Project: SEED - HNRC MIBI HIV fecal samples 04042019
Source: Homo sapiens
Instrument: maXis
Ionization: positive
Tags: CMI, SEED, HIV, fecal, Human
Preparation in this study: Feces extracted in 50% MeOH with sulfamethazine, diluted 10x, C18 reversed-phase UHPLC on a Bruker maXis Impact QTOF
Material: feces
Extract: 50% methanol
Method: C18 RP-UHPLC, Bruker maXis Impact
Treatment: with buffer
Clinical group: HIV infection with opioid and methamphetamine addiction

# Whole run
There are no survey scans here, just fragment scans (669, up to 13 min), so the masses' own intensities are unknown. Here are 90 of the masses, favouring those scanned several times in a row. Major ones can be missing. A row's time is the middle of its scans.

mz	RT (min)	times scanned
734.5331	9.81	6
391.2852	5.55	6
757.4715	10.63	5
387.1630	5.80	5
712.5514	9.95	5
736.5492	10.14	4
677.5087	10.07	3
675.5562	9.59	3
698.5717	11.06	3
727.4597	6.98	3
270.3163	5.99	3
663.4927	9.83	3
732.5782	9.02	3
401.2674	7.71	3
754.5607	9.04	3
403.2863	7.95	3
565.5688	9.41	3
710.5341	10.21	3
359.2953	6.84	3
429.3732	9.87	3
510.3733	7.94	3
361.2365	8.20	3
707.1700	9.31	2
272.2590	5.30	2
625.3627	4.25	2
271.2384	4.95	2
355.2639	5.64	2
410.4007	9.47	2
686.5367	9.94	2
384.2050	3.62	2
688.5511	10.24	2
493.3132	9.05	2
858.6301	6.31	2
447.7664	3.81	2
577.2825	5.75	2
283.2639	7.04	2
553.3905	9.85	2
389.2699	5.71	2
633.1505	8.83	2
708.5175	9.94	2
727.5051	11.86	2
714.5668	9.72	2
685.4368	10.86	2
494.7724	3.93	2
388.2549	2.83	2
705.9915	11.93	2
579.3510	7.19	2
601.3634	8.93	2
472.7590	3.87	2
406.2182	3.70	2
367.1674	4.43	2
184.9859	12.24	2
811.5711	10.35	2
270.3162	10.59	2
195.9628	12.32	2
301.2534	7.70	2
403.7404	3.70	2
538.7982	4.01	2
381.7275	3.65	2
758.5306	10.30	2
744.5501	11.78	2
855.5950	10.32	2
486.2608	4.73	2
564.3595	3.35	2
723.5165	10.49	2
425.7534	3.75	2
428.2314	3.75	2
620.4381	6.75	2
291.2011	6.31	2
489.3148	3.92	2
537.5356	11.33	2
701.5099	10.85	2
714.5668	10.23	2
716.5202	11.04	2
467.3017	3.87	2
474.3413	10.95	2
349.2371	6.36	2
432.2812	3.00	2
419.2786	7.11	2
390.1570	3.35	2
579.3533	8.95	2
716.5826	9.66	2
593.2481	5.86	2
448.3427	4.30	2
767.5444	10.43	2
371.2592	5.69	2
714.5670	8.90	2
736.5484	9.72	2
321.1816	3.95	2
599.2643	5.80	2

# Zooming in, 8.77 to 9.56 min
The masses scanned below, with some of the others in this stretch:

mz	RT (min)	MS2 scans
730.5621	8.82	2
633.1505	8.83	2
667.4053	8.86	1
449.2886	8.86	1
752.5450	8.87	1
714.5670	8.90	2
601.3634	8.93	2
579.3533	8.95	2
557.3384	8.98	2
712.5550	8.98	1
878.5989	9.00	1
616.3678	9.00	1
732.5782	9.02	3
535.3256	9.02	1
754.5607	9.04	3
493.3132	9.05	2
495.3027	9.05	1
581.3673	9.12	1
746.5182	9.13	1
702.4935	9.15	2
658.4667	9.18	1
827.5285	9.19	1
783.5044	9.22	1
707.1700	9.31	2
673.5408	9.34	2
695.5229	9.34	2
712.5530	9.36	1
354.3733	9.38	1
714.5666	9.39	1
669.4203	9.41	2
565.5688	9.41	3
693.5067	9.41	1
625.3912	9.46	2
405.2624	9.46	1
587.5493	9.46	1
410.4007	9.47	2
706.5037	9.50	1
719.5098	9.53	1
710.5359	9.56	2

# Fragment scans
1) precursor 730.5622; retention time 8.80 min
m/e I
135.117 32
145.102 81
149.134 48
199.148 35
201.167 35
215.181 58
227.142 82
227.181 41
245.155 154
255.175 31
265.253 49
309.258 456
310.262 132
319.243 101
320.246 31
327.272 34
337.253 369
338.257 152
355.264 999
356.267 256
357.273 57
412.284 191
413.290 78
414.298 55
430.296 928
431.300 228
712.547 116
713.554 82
Fragments: 430.296 C26H40NO4+, 355.264 C24H35O2+. Likely formula C44H75NO7 ([M+H]+, ion C44H76NO7+). Likely class: Steroids and steroid derivatives.
Candidates for C44H75NO7 [M+H]+, with the chance of each:
CCCCCCC(O)CCCCCCCCCCC(=O)OC1CCC2(C)C(CCC3C2CC(=O)C2(C)C(C(C)CCC(=O)NCC(=O)O)CCC32)C1 (in silico): 0.22
not listed: 0.78

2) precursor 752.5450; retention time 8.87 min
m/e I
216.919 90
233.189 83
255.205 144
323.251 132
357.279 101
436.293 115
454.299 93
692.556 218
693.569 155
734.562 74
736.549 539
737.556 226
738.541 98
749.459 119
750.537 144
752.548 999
Elutes with scan 1, and the two masses fit one molecule, C44H75NO7, as [M+H]+ there and [M+Na]+ here. The ion is then C44H75NNaO7+.

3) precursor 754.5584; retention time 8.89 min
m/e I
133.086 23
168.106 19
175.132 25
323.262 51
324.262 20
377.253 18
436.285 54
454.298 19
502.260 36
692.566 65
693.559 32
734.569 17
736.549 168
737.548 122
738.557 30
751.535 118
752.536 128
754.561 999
Neutral losses: H2O to 736.549. Best ion formula, uncertain: C44H77NNaO7+. This ion alone may not settle the call.

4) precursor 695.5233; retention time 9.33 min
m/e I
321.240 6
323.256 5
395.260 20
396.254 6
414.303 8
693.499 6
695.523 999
Best ion formula, uncertain: C42H72NaO6+. A better scan would help confirm this.

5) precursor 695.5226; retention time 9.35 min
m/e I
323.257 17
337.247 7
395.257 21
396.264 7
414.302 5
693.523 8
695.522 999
Best ion formula, uncertain: C42H72NaO6+. A better scan would help confirm this.

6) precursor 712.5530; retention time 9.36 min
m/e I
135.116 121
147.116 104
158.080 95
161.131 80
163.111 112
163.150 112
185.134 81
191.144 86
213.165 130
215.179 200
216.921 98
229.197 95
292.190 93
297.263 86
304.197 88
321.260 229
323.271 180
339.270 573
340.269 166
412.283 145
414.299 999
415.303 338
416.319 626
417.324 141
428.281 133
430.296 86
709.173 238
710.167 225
Fragments: 416.319 C26H42NO3+, 339.270 C24H35O+. Best ion formula, uncertain: C44H74NO6+.
Candidates for C44H73NO6 [M+H]+, with the chance of each:
CCCCCC=CCC=CCCCCCCCC(=O)OC1CCC2(C)C(CCC3C2CC(O)C2(C)C(C(C)CCC(=O)NCC(=O)O)CCC32)C1: 0.23
not listed: 0.77

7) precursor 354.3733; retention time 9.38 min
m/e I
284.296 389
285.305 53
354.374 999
Likely amylamine-C18:0, CCCCCCCCCCCCCCCCCC(=O)NCCCCC or a close isomer (C23H47NO, [M+H]+). A better scan would help confirm this.
Candidates for C23H47NO [M+H]+, with the chance of each:
amylamine-C18:0, CCCCCCCCCCCCCCCCCC(=O)NCCCCC: 0.36
N-(3-methylbutyl)octadecanamide, CCCCCCCCCCCCCCCCCC(=O)NCCC(C)C: 0.07
N-octadecylpentanamide, CCCCCCCCCCCCCCCCCCNC(=O)CCCC: 0.04
N-pentan-3-yloctadecanamide, CCCCCCCCCCCCCCCCCC(=O)NC(CC)CC: 0.03
not listed: 0.50

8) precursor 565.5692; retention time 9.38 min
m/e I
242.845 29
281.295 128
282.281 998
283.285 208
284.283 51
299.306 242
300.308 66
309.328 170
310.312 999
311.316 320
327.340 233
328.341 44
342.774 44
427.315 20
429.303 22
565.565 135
Assigned product ions: 310.312 C20H40NO+, 309.328 C20H41N2+, 299.306 C18H39N2O+, 282.281 C18H36NO+, 281.295 C18H37N2+. Likely N-[2-(hexadecanoylamino)ethyl]octadecanamide, CCCCCCCCCCCCCCCCCC(=O)NCCNC(=O)CCCCCCCCCCCCCCC or a close isomer (C36H72N2O2, [M+H]+). Likely class: Fatty Acyls.

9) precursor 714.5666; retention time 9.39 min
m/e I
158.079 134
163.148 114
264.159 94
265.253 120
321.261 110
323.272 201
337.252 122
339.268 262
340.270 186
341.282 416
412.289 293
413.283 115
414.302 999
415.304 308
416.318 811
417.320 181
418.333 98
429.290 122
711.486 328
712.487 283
Fragment formulas: 416.318 C26H42NO3+, 414.302 C26H40NO3+, 339.268 C24H35O+. Best ion formula, uncertain: C44H76NO6+.

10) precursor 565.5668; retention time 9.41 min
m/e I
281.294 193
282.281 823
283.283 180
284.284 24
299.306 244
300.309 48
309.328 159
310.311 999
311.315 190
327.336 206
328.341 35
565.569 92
Peaks explained: 327.336 C20H43N2O+, 310.311 C20H40NO+, 309.328 C20H41N2+, 299.306 C18H39N2O+, 282.281 C18H36NO+. Likely N-[2-(hexadecanoylamino)ethyl]octadecanamide, CCCCCCCCCCCCCCCCCC(=O)NCCNC(=O)CCCCCCCCCCCCCCC or a close isomer (C36H72N2O2, [M+H]+). Likely class: Fatty Acyls.

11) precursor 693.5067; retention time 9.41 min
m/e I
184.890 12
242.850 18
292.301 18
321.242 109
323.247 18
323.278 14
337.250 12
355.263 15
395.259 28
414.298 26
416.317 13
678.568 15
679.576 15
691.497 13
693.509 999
Likely formula C42H70O6 ([M+Na]+, ion C42H70NaO6+). Likely class: Steroids and steroid derivatives. This ion alone may not settle the call.

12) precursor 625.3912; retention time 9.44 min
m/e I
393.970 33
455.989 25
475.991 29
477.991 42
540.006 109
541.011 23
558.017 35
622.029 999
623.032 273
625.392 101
Best ion formula, uncertain: C32H58NaO10+. This ion alone may not settle the call. Some main peaks are unassigned, so the spectrum may be mixed.

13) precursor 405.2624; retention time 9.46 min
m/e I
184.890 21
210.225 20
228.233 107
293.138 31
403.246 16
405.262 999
Best ion formula, uncertain: C22H38NaO5+. A better scan would help confirm this.

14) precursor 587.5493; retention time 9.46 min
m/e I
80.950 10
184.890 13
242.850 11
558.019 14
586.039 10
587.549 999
Comes out with scan 8, and together they fit one molecule, C36H72N2O2, as [M+H]+ there and [M+Na]+ here. So this ion is probably C36H72N2NaO2+.

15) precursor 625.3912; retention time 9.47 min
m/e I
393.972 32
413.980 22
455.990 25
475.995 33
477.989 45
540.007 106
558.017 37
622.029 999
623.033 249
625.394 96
Best ion formula, uncertain: C32H58NaO10+. This ion alone may not settle the call. Some main peaks are unassigned, so the spectrum may be mixed.

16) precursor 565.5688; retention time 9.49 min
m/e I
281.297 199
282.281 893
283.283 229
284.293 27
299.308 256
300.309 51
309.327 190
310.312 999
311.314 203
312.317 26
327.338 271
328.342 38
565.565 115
Assigned product ions: 327.338 C20H43N2O+, 310.312 C20H40NO+, 309.327 C20H41N2+, 299.308 C18H39N2O+, 282.281 C18H36NO+, 281.297 C18H37N2+. Likely N-[2-(hexadecanoylamino)ethyl]octadecanamide, CCCCCCCCCCCCCCCCCC(=O)NCCNC(=O)CCCCCCCCCCCCCCC or a close isomer (C36H72N2O2, [M+H]+). Likely class: Fatty Acyls.

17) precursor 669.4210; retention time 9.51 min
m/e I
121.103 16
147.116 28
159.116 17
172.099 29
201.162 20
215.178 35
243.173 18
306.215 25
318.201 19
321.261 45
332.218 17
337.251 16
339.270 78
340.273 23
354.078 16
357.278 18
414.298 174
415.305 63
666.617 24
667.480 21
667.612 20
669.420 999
Best ion formula, uncertain: C34H62NaO11+. This ion alone may not settle the call.

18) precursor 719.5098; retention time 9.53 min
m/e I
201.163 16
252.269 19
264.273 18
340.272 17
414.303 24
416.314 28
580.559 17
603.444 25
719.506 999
Ion formula C40H72NaO9+; adduct and structure open. This ion alone may not settle the call.

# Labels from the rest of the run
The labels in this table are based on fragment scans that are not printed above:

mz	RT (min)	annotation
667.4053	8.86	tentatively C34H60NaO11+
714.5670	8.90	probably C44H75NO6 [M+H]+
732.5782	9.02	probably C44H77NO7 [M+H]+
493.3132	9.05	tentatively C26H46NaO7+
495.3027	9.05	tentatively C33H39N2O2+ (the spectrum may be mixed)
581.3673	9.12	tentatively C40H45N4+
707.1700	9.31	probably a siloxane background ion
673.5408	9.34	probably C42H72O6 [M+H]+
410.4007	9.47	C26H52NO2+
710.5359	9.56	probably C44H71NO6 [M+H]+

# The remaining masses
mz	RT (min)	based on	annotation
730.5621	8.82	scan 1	probably C44H75NO7 [M+H]+
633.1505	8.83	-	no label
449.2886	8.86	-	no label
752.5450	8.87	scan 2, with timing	probably [M+Na]+ of the molecule that gives 730.5621 (C44H75NO7)
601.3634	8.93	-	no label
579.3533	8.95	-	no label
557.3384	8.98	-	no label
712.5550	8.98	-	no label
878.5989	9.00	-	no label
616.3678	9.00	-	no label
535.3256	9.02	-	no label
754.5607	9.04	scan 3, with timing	probably [M+Na]+ of the molecule that gives 732.5782 (C44H77NO7)
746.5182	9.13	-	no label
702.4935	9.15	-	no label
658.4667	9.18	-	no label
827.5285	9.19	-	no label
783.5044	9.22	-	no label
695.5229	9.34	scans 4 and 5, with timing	probably [M+Na]+ of the molecule that gives 673.5408 (C42H72O6)
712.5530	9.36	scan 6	tentatively C44H74NO6+
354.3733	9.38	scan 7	likely amylamine-C18:0 or an isomer, C23H47NO [M+H]+
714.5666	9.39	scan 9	tentatively C44H76NO6+
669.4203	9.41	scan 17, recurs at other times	tentatively C34H62NaO11+ (perhaps background, or a peak's tail)
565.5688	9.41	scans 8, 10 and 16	likely N-[2-(hexadecanoylamino)ethyl]octadecanamide or an isomer, C36H72N2O2 [M+H]+, usually a lab contaminant
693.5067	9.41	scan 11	probably C42H70O6 [M+Na]+
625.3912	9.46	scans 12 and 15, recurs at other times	tentatively C32H58NaO10+ (the spectrum may be mixed) (perhaps background, or a peak's tail)
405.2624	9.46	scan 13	tentatively C22H38NaO5+
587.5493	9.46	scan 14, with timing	probably [M+Na]+ of the molecule that gives 565.5688 (likely N-[2-(hexadecanoylamino)ethyl]octadecanamide or an isomer), usually a lab contaminant
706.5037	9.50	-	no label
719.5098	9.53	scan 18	probably C40H72NaO9+

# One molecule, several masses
- At 8.82 min, 2 masses probably come from one molecule, C44H75NO7: 730.5621 [M+H]+ and 752.5450 [M+Na]+.
- At 9.02 min, 2 masses probably come from one molecule, C44H77NO7: 732.5782 [M+H]+ and 754.5607 [M+Na]+.
- At 9.34 min, 2 masses probably come from one molecule, C42H72O6: 673.5408 [M+H]+ and 695.5229 [M+Na]+.
- At 9.41 min, 2 masses probably come from one molecule, likely N-[2-(hexadecanoylamino)ethyl]octadecanamide or an isomer (C36H72N2O2), usually a lab contaminant: 565.5688 [M+H]+ and 587.5493 [M+Na]+.